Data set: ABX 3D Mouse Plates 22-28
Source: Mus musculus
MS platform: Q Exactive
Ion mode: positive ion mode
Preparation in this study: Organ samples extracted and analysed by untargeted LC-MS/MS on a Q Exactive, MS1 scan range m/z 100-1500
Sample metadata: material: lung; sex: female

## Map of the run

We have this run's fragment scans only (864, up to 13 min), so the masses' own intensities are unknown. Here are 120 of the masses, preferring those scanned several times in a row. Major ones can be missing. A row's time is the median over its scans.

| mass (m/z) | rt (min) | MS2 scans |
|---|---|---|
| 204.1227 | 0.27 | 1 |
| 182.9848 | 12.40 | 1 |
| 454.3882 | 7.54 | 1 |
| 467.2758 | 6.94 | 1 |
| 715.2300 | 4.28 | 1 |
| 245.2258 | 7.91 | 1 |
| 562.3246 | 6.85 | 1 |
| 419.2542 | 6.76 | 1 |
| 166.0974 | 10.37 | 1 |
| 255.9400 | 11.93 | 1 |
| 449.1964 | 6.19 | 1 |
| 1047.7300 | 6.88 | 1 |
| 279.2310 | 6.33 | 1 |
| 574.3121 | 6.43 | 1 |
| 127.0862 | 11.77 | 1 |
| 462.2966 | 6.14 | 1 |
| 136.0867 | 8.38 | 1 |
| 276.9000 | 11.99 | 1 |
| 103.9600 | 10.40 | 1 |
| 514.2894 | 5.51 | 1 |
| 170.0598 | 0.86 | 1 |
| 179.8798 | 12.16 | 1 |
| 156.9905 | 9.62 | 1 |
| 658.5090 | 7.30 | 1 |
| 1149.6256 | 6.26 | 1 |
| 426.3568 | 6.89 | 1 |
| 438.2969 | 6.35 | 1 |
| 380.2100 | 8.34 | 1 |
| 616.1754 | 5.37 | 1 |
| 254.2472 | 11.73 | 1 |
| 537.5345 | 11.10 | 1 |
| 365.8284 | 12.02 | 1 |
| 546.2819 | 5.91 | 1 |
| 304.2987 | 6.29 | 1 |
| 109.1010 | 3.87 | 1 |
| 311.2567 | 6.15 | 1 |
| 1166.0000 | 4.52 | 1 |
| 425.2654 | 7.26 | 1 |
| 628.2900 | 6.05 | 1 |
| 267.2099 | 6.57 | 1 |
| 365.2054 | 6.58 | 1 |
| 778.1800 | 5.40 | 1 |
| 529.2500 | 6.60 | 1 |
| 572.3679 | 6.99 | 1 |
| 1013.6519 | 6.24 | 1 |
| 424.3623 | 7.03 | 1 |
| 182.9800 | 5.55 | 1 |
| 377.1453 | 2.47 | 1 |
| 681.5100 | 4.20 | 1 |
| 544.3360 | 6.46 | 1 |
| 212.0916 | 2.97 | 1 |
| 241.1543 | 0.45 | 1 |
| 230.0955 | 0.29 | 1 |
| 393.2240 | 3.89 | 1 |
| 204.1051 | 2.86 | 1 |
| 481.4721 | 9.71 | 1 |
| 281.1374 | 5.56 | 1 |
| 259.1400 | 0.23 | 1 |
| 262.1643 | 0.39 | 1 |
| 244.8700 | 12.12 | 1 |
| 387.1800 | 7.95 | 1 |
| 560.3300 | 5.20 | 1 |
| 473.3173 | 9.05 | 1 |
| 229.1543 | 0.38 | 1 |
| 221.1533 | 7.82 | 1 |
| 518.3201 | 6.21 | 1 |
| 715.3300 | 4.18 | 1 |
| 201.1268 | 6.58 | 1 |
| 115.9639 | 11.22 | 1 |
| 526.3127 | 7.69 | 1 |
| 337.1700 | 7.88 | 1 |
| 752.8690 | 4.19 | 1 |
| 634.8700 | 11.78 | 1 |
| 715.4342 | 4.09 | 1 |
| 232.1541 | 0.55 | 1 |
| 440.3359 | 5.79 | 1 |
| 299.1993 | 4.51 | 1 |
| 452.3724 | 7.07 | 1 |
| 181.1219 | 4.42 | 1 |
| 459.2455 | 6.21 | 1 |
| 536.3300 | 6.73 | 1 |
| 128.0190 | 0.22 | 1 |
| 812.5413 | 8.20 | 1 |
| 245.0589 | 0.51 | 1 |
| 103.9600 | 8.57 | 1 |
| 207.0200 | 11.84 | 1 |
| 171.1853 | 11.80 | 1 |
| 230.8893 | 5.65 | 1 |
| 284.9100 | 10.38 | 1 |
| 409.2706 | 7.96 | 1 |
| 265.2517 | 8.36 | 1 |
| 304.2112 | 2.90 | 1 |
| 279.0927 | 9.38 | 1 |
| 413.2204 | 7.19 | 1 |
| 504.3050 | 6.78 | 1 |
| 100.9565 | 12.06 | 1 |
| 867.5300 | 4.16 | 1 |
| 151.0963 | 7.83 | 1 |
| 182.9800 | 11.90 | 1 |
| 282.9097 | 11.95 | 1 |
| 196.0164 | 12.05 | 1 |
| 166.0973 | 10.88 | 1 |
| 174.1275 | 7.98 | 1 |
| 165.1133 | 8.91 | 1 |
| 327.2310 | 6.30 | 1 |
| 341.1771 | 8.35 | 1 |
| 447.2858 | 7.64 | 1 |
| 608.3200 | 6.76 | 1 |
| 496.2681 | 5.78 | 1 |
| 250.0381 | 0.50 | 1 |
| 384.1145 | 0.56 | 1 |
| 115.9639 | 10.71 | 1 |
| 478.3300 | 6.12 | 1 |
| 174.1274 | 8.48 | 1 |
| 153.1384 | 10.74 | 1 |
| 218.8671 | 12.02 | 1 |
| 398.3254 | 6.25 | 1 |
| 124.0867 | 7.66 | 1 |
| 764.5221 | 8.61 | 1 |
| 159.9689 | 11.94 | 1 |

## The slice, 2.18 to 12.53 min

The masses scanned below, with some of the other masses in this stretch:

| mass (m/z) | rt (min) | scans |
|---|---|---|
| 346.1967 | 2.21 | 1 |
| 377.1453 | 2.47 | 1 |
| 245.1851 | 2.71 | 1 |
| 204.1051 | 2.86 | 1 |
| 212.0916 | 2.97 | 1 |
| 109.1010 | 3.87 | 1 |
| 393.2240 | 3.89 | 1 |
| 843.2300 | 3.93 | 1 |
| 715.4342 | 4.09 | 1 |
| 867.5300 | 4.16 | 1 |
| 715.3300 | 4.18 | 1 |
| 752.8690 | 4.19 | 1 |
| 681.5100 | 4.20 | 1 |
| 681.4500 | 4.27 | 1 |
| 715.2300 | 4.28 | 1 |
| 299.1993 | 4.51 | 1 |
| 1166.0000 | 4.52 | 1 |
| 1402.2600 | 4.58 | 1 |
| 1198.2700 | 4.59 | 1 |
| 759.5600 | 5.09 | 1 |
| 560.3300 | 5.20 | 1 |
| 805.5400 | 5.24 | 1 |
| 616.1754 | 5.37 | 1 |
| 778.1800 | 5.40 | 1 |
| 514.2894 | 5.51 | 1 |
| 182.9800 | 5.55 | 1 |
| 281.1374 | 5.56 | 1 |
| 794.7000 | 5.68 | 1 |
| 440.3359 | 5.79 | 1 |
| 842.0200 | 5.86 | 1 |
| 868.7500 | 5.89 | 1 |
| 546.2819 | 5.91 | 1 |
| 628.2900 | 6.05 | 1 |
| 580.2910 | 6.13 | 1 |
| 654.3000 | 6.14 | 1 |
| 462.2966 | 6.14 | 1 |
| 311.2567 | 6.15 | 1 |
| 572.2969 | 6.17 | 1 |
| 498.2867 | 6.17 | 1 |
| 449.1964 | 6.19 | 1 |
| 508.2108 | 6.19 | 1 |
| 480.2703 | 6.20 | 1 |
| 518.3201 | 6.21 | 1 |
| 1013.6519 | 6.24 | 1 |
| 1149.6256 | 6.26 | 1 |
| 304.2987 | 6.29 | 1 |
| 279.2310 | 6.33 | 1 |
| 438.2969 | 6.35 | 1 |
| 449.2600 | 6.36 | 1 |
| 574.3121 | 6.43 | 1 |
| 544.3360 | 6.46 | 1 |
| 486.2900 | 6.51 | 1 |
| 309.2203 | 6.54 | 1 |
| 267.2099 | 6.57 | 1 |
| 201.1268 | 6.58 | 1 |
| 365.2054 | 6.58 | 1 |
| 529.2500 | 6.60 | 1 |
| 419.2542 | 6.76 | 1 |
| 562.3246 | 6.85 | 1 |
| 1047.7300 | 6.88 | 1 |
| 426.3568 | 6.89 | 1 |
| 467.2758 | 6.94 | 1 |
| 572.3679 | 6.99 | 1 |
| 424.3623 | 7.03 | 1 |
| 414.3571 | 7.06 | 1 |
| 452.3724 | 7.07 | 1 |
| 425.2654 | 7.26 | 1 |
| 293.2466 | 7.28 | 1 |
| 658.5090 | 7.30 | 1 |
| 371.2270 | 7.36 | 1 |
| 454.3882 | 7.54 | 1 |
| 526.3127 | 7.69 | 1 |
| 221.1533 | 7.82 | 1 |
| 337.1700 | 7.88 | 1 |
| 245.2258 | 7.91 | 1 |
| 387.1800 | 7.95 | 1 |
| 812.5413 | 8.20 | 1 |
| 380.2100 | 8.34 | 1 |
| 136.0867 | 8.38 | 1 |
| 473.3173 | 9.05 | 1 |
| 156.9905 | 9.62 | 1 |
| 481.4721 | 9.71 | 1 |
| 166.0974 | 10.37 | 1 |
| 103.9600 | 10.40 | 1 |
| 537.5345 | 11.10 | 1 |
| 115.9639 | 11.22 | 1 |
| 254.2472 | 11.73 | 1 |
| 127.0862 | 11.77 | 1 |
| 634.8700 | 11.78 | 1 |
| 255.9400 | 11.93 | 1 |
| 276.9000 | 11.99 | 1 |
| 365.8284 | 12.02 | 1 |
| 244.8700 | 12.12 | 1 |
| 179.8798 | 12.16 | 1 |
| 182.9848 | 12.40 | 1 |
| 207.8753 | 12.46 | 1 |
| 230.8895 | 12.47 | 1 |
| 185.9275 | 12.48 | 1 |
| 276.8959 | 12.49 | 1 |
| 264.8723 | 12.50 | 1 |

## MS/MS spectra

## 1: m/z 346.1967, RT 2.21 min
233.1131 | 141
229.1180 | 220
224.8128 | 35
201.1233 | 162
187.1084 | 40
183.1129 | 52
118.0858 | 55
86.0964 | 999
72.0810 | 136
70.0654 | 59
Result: Likely formula C15H27N3O6 ([M+H]+, ion C15H28N3O6+). Confidence 0.99.
Annotated peaks:
70.0654 C4H8N+
72.0810 C4H10N+
86.0964 C5H12N+
118.0858 C5H12NO2+
183.1129 C9H15N2O2+
201.1233 C9H17N2O3+
229.1180 C10H17N2O4+
233.1131 C9H17N2O5+
Structure candidates for C15H27N3O6 [M+H]+, most likely first:
Ile-Asp-Val, CCC(C)C(N)C(=O)NC(CC(=O)O)C(=O)NC(C(=O)O)C(C)C 48%
Leu-Asp-Val, CC(C)CC(N)C(=O)NC(CC(=O)O)C(=O)NC(C(=O)O)C(C)C 17%
none of these 35%

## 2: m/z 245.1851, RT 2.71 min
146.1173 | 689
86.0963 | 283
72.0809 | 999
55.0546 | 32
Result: Likely formula C12H24N2O3 ([M+H]+, ion C12H25N2O3+). Confidence 0.99.
Annotated peaks:
72.0809 C4H10N+
86.0963 C5H12N+
146.1173 C7H16NO2+ (C5H9NO lost)

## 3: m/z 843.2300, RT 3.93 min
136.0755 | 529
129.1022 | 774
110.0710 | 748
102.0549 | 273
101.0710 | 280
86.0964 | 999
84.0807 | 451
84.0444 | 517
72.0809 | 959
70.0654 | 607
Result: Fragments with one fitting formula: 136.0755 C8H10NO+, 129.1022 C6H13N2O+, 110.0710 C5H8N3+, 102.0549 C4H8NO2+, 101.0710 C4H9N2O+, 86.0964 C5H12N+, 84.0807 C5H10N+, 84.0444 C4H6NO+, 72.0809 C4H10N+, 70.0654 C4H8N+. No confident formula. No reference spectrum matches.

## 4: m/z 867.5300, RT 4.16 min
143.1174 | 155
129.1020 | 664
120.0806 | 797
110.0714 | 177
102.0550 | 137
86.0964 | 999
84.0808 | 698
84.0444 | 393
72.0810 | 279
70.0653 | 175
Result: Fragments with one fitting formula: 129.1020 C6H13N2O+, 120.0806 C8H10N+, 102.0550 C4H8NO2+, 86.0964 C5H12N+, 84.0808 C5H10N+, 84.0444 C4H6NO+, 72.0810 C4H10N+, 70.0653 C4H8N+. No confident formula. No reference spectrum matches.

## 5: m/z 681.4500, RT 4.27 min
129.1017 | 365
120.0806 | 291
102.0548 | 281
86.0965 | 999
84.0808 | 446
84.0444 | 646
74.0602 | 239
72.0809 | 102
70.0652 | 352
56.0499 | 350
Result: Fragments with one fitting formula: 120.0806 C8H10N+, 102.0548 C4H8NO2+, 86.0965 C5H12N+, 84.0808 C5H10N+, 84.0444 C4H6NO+, 74.0602 C3H8NO+, 72.0809 C4H10N+, 70.0652 C4H8N+, 56.0499 C3H6N+. No confident formula. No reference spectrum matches.

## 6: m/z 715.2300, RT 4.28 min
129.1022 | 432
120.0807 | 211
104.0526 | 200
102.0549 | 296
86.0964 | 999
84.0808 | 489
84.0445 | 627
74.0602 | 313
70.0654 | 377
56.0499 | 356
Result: C26H43N4O17S+ fits the precursor's mass; [M+H]+ of C26H42N4O17S. Structure not assigned.
Annotated peaks:
56.0499 C3H6N+
70.0654 C4H8N+
74.0602 C3H8NO+
84.0445 C4H6NO+
84.0808 C5H10N+
86.0964 C5H12N+
102.0549 C4H8NO2+
104.0526 C4H10NS+
120.0807 C8H10N+
129.1022 C6H13N2O+

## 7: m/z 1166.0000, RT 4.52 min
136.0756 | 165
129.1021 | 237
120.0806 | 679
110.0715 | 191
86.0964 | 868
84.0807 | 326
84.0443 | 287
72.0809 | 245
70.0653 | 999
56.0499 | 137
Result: Fragments with one fitting formula: 136.0756 C8H10NO+, 129.1021 C6H13N2O+, 120.0806 C8H10N+, 86.0964 C5H12N+, 84.0807 C5H10N+, 84.0443 C4H6NO+, 72.0809 C4H10N+, 70.0653 C4H8N+, 56.0499 C3H6N+. No confident formula. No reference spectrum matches.

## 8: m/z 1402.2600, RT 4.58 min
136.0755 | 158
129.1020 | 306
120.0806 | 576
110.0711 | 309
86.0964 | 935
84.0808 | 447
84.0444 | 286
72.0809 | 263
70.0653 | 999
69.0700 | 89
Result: Fragments with one fitting formula: 136.0755 C8H10NO+, 129.1020 C6H13N2O+, 120.0806 C8H10N+, 110.0711 C5H8N3+, 86.0964 C5H12N+, 84.0808 C5H10N+, 84.0444 C4H6NO+, 72.0809 C4H10N+, 70.0653 C4H8N+, 69.0700 C5H9+. No confident formula. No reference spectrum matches.

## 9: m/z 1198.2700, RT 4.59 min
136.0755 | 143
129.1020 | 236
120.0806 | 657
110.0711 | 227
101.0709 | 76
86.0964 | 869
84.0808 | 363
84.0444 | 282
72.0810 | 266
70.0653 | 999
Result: Fragments with one fitting formula: 136.0755 C8H10NO+, 129.1020 C6H13N2O+, 120.0806 C8H10N+, 110.0711 C5H8N3+, 101.0709 C4H9N2O+, 86.0964 C5H12N+, 84.0808 C5H10N+, 84.0444 C4H6NO+, 72.0810 C4H10N+, 70.0653 C4H8N+. No confident formula. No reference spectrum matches.

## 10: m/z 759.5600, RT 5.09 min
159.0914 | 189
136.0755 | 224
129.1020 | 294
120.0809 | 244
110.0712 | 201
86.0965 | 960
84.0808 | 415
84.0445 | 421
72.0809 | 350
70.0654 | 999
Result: Fragments with one fitting formula: 159.0914 C10H11N2+, 136.0755 C8H10NO+, 129.1020 C6H13N2O+, 120.0809 C8H10N+, 110.0712 C5H8N3+, 86.0965 C5H12N+, 84.0808 C5H10N+, 84.0445 C4H6NO+, 72.0809 C4H10N+, 70.0654 C4H8N+. No confident formula. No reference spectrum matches.

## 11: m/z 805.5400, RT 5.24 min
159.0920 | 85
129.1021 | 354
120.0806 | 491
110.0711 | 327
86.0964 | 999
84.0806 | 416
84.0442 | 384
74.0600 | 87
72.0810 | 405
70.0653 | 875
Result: Fragments with one fitting formula: 159.0920 C10H11N2+, 129.1021 C6H13N2O+, 120.0806 C8H10N+, 110.0711 C5H8N3+, 86.0964 C5H12N+, 84.0806 C5H10N+, 84.0442 C4H6NO+, 74.0600 C3H8NO+, 72.0810 C4H10N+, 70.0653 C4H8N+. No confident formula. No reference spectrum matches.

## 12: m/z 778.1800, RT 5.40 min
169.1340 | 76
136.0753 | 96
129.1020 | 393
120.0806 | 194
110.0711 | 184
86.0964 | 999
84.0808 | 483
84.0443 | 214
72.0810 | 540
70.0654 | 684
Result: Fragments with one fitting formula: 169.1340 C9H17N2O+, 129.1020 C6H13N2O+, 120.0806 C8H10N+, 110.0711 C5H8N3+, 86.0964 C5H12N+, 84.0808 C5H10N+, 84.0443 C4H6NO+, 72.0810 C4H10N+, 70.0654 C4H8N+. No confident formula. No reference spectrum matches.

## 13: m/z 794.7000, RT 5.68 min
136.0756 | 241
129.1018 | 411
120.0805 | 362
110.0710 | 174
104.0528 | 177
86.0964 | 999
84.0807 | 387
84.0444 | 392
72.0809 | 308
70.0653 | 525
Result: Fragments with one fitting formula: 136.0756 C8H10NO+, 129.1018 C6H13N2O+, 120.0805 C8H10N+, 110.0710 C5H8N3+, 86.0964 C5H12N+, 84.0807 C5H10N+, 84.0444 C4H6NO+, 72.0809 C4H10N+, 70.0653 C4H8N+. No confident formula. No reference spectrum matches.

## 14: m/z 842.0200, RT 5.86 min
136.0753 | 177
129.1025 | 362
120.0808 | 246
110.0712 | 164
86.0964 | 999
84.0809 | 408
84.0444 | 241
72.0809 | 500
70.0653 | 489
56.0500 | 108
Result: Fragments with one fitting formula: 136.0753 C8H10NO+, 129.1025 C6H13N2O+, 120.0808 C8H10N+, 110.0712 C5H8N3+, 86.0964 C5H12N+, 84.0809 C5H10N+, 84.0444 C4H6NO+, 72.0809 C4H10N+, 70.0653 C4H8N+, 56.0500 C3H6N+. No confident formula. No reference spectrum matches.

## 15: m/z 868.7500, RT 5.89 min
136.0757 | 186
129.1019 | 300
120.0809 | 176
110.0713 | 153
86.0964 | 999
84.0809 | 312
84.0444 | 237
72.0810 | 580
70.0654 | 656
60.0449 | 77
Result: Fragments with one fitting formula: 136.0757 C8H10NO+, 129.1019 C6H13N2O+, 120.0809 C8H10N+, 110.0713 C5H8N3+, 86.0964 C5H12N+, 84.0809 C5H10N+, 84.0444 C4H6NO+, 72.0810 C4H10N+, 70.0654 C4H8N+, 60.0449 C2H6NO+. No confident formula. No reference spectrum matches.

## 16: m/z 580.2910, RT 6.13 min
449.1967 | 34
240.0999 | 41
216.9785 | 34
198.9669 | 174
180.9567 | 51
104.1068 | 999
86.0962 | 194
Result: Fragments with one fitting formula: 104.1068 C5H14NO+, 86.0962 C5H12N+. Ranked ion formulas (unconfirmed): C28H47NNaO8S+, score 0.18. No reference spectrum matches.

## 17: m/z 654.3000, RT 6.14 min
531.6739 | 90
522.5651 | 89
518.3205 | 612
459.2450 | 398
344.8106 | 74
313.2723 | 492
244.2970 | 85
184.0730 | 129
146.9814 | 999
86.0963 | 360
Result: Fragments with one fitting formula: 86.0963 C5H12N+. Ranked ion formulas (unconfirmed): C30H50NNaO11P+, score 0.24. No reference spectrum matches.

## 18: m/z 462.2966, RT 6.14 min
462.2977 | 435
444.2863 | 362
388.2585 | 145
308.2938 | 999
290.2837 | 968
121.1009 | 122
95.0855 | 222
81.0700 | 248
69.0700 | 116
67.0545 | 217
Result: Probably LPE O-18:3, C23H44NO6P, as [M+H]+. Confidence 0.85.
Annotated peaks:
67.0545 C5H7+
69.0700 C5H9+
81.0700 C6H9+
95.0855 C7H11+
121.1009 C9H13+
290.2837 C20H36N+
308.2938 C20H38NO+
444.2863 C23H43NO5P+ (H2O lost)
462.2977 precursor

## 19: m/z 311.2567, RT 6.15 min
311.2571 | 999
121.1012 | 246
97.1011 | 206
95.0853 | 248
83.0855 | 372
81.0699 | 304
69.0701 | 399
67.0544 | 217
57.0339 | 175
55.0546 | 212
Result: Tentatively the lipid MG 16:1 (C19H36O4, [M+H-H2O]+). Confidence 0.53.
Annotated peaks:
55.0546 C4H7+
57.0339 C3H5O+
67.0544 C5H7+
69.0701 C5H9+
81.0699 C6H9+
83.0855 C6H11+
95.0853 C7H11+
97.1011 C7H13+
121.1012 C9H13+
311.2571 precursor

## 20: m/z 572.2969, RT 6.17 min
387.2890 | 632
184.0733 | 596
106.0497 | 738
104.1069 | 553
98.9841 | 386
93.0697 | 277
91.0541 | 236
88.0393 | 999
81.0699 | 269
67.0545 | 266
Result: Tentatively the lipid LPS 22:5 (C28H46NO9P, [M+H]+). Confidence 0.64.
Annotated peaks:
67.0545 C5H7+
81.0699 C6H9+
88.0393 C3H6NO2+
91.0541 C7H7+
93.0697 C7H9+
98.9841 H4O4P+
104.1069 C5H14NO+
106.0497 C3H8NO3+
184.0733 C5H15NO4P+
387.2890 C25H39O3+

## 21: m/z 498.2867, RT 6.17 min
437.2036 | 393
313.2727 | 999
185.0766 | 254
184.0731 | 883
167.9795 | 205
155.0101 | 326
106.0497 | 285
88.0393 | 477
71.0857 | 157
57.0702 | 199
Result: Fragments with one fitting formula: 106.0497 C3H8NO3+, 88.0393 C3H6NO2+, 71.0857 C5H11+, 57.0702 C4H9+. No confident formula. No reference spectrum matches.

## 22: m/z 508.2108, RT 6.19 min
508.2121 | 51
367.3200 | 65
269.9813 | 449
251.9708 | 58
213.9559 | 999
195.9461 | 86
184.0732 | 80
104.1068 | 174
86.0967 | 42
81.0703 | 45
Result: Fragments with one fitting formula: 104.1068 C5H14NO+. Ranked ion formulas (unconfirmed): C18H35N3NaO12+, score 0.19. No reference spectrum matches.

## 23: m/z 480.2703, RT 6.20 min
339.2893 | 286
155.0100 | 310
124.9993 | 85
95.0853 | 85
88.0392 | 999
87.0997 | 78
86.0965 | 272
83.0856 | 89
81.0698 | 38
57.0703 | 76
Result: Ion formula probably C22H43NO8P+. Confidence 0.59.
Annotated peaks:
57.0703 C4H9+
83.0856 C6H11+
86.0965 C5H12N+
88.0392 C3H6NO2+
95.0853 C7H11+
124.9993 C2H6O4P+
155.0100 C3H8O5P+
339.2893 C21H39O3+

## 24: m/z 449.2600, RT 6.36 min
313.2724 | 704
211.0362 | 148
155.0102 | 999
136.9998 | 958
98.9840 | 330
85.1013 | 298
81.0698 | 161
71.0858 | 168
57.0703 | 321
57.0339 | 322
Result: Fragments with one fitting formula: 85.1013 C6H13+, 81.0698 C6H9+, 71.0858 C5H11+, 57.0703 C4H9+, 57.0339 C3H5O+. No confident formula. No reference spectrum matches.

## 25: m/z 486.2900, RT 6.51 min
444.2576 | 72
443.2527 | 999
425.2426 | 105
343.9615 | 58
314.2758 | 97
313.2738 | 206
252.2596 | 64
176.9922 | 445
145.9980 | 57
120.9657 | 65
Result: Ion formula probably C22H46O9P+. The selected precursor is its M+1 isotope peak.

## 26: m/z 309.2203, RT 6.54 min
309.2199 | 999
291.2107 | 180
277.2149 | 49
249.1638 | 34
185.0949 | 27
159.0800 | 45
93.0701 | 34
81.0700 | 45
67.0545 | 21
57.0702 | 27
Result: Ion formula probably C22H29O+. Confidence 0.53.
Annotated peaks:
57.0702 C4H9+
67.0545 C5H7+
81.0700 C6H9+
93.0701 C7H9+
159.0800 C11H11O+
185.0949 C13H13O+
249.1638 C19H21+ (C3H8O lost)
291.2107 C22H27+ (H2O lost)
309.2199 precursor

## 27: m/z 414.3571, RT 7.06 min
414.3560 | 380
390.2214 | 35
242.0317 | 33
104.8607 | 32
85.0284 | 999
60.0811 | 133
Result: Composition C24H48NO4+; not identified further. Confidence 0.98. Likely class: Fatty Acyls.
Annotated peaks:
60.0811 C3H10N+
85.0284 C4H5O2+
414.3560 precursor

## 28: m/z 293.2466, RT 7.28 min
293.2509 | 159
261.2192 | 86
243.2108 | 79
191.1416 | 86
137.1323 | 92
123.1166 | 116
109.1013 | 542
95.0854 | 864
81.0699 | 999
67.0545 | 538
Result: Composition C19H33O2+; not identified further. Confidence 1.00. Likely class: Fatty Acyls.
Annotated peaks:
67.0545 C5H7+
81.0699 C6H9+
95.0854 C7H11+
109.1013 C8H13+
123.1166 C9H15+
137.1323 C10H17+
243.2108 C18H27+

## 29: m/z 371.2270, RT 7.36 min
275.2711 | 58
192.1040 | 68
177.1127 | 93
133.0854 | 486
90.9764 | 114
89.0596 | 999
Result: Octaethylene glycol, OCCOCCOCCOCCOCCOCCOCCOCCO or a close isomer (C16H34O9, [M+H]+). Confidence 0.91. Likely class: Organooxygen compounds.
Annotated peaks:
89.0596 C4H9O2+
133.0854 C6H13O3+
177.1127 C8H17O4+
Structure candidates for C16H34O9 [M+H]+, most likely first:
Octaethylene glycol, OCCOCCOCCOCCOCCOCCOCCOCCO 45%
none of these 55%

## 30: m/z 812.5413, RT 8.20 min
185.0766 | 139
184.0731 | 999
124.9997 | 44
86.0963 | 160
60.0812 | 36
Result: Composition C44H79NO10P+; not identified further. Confidence 0.97. Likely class: Glycerophospholipids.
Annotated peaks:
86.0963 C5H12N+
124.9997 C2H6O4P+
184.0731 C5H15NO4P+

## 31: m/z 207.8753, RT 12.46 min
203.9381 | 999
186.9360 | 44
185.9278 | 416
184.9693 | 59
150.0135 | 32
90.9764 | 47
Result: Reads as inorganic or metal-containing ion. Confidence 0.80.

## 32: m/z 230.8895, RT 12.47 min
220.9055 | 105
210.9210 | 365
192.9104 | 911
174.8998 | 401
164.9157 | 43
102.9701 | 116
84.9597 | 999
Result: Reads as inorganic or metal-containing ion. Confidence 0.80.

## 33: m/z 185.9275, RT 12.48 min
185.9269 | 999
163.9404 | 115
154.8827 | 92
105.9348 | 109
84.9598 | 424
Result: Reads as inorganic or metal-containing ion. Confidence 0.80.

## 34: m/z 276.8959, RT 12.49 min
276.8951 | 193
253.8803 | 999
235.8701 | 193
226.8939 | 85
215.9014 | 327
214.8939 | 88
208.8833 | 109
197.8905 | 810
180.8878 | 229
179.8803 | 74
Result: Reads as inorganic or metal-containing ion. Confidence 0.80.

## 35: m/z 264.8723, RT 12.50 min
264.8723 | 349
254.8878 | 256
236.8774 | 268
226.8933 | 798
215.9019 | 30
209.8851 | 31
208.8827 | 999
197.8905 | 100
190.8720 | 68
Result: Reads as inorganic or metal-containing ion. Confidence 0.80.

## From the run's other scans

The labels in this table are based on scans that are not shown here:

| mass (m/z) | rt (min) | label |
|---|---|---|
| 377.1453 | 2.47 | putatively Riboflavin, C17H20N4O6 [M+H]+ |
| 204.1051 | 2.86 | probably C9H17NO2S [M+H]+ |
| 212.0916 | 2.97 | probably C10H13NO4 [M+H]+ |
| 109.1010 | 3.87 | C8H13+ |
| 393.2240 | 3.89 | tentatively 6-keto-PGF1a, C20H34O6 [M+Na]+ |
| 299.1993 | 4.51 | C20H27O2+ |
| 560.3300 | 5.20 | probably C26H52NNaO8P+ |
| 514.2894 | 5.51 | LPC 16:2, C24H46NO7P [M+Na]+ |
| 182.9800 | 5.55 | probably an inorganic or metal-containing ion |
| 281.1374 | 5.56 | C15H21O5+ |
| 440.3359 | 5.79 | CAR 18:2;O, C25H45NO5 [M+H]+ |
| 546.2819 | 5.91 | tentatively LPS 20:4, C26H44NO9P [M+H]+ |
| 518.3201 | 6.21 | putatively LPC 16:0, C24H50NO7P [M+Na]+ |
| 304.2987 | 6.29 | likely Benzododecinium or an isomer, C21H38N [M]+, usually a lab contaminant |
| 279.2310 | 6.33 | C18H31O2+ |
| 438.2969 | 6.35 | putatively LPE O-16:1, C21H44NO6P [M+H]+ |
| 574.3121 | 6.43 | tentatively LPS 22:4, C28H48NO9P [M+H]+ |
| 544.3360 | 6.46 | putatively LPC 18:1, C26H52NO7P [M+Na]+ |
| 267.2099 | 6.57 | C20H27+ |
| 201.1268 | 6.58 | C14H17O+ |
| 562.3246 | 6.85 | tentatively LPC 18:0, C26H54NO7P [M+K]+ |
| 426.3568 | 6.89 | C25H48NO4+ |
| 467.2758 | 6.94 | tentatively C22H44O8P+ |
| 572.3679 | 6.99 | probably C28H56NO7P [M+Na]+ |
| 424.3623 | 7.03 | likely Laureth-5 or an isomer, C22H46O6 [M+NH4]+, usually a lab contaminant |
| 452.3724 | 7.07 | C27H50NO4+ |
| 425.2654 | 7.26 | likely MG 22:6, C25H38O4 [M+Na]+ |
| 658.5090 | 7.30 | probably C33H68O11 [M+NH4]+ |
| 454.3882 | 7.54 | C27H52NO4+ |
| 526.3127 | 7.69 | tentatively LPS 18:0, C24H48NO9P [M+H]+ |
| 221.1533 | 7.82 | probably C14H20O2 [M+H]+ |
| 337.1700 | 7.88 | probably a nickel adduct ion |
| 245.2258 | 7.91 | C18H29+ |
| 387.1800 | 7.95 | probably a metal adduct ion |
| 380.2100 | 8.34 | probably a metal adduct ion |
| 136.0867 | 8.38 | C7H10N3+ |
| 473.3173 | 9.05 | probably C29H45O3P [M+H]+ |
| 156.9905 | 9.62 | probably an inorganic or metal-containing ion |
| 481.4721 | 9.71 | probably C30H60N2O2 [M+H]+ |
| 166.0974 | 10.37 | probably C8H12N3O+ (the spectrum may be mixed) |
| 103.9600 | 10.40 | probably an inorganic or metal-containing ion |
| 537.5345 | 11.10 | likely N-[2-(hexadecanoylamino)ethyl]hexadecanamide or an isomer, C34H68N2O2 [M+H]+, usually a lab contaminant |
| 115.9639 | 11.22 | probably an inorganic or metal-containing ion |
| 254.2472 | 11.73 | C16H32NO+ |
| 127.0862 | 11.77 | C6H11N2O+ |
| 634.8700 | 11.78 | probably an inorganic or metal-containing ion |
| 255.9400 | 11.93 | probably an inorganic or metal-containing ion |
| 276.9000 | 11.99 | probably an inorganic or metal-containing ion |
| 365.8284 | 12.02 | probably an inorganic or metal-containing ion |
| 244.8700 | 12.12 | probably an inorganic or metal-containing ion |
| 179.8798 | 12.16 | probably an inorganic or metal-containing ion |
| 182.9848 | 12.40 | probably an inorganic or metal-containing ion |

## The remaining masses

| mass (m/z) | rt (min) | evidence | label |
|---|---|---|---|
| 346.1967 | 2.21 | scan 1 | probably C15H27N3O6 [M+H]+ |
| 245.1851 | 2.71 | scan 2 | probably C12H24N2O3 [M+H]+ |
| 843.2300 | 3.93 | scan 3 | unknown |
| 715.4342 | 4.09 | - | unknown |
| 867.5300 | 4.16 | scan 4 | unknown |
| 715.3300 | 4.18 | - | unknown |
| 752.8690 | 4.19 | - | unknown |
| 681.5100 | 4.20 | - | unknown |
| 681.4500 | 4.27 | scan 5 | unknown |
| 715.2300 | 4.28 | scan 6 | probably C26H42N4O17S [M+H]+ |
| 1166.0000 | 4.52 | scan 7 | unknown |
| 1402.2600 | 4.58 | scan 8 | unknown |
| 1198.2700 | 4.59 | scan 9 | unknown |
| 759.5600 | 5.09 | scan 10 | unknown |
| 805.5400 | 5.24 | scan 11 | unknown |
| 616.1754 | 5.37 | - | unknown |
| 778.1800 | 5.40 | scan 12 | unknown |
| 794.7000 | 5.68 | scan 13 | unknown |
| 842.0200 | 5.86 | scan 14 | unknown |
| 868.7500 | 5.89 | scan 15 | unknown |
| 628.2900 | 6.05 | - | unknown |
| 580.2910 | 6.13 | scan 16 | unknown |
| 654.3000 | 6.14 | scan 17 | unknown |
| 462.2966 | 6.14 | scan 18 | likely LPE O-18:3, C23H44NO6P [M+H]+ |
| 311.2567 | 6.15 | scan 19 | tentatively MG 16:1, C19H36O4 [M+H-H2O]+ |
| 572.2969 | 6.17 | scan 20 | tentatively LPS 22:5, C28H46NO9P [M+H]+ |
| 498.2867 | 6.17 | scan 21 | unknown |
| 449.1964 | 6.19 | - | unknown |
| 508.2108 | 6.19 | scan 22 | unknown |
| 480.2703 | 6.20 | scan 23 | tentatively C22H43NO8P+ |
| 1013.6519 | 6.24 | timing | probably [2M+Na]+ of the molecule that gives 518.3201 (putatively LPC 16:0) |
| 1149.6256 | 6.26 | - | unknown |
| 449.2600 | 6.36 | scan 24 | unknown |
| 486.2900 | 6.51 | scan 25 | perhaps an isotope peak of C22H46O9P+ |
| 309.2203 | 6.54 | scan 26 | tentatively C22H29O+ |
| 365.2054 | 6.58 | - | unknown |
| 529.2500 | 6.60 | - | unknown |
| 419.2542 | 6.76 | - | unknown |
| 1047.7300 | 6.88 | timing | probably [2M+H]+ of the molecule that gives 562.3246 (tentatively LPC 18:0) |
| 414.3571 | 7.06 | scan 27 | C24H48NO4+ |
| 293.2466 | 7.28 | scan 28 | C19H33O2+ |
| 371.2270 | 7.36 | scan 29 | Octaethylene glycol or an isomer, C16H34O9 [M+H]+, usually a lab contaminant |
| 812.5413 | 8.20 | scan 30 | C44H79NO10P+ |
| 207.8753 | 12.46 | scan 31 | probably an inorganic or metal-containing ion |
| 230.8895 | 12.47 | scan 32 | probably an inorganic or metal-containing ion |
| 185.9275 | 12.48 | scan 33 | probably an inorganic or metal-containing ion |
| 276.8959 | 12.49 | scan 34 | probably an inorganic or metal-containing ion |
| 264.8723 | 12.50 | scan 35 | probably an inorganic or metal-containing ion |

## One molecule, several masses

- At 6.21 min, 2 masses probably come from one molecule, putatively LPC 16:0 (C24H50NO7P): 518.3201 [M+Na]+ and 1013.6519 [2M+Na]+.
- At 6.85 min, 2 masses probably come from one molecule, tentatively LPC 18:0 (C26H54NO7P): 562.3246 [M+K]+ and 1047.7300 [2M+H]+.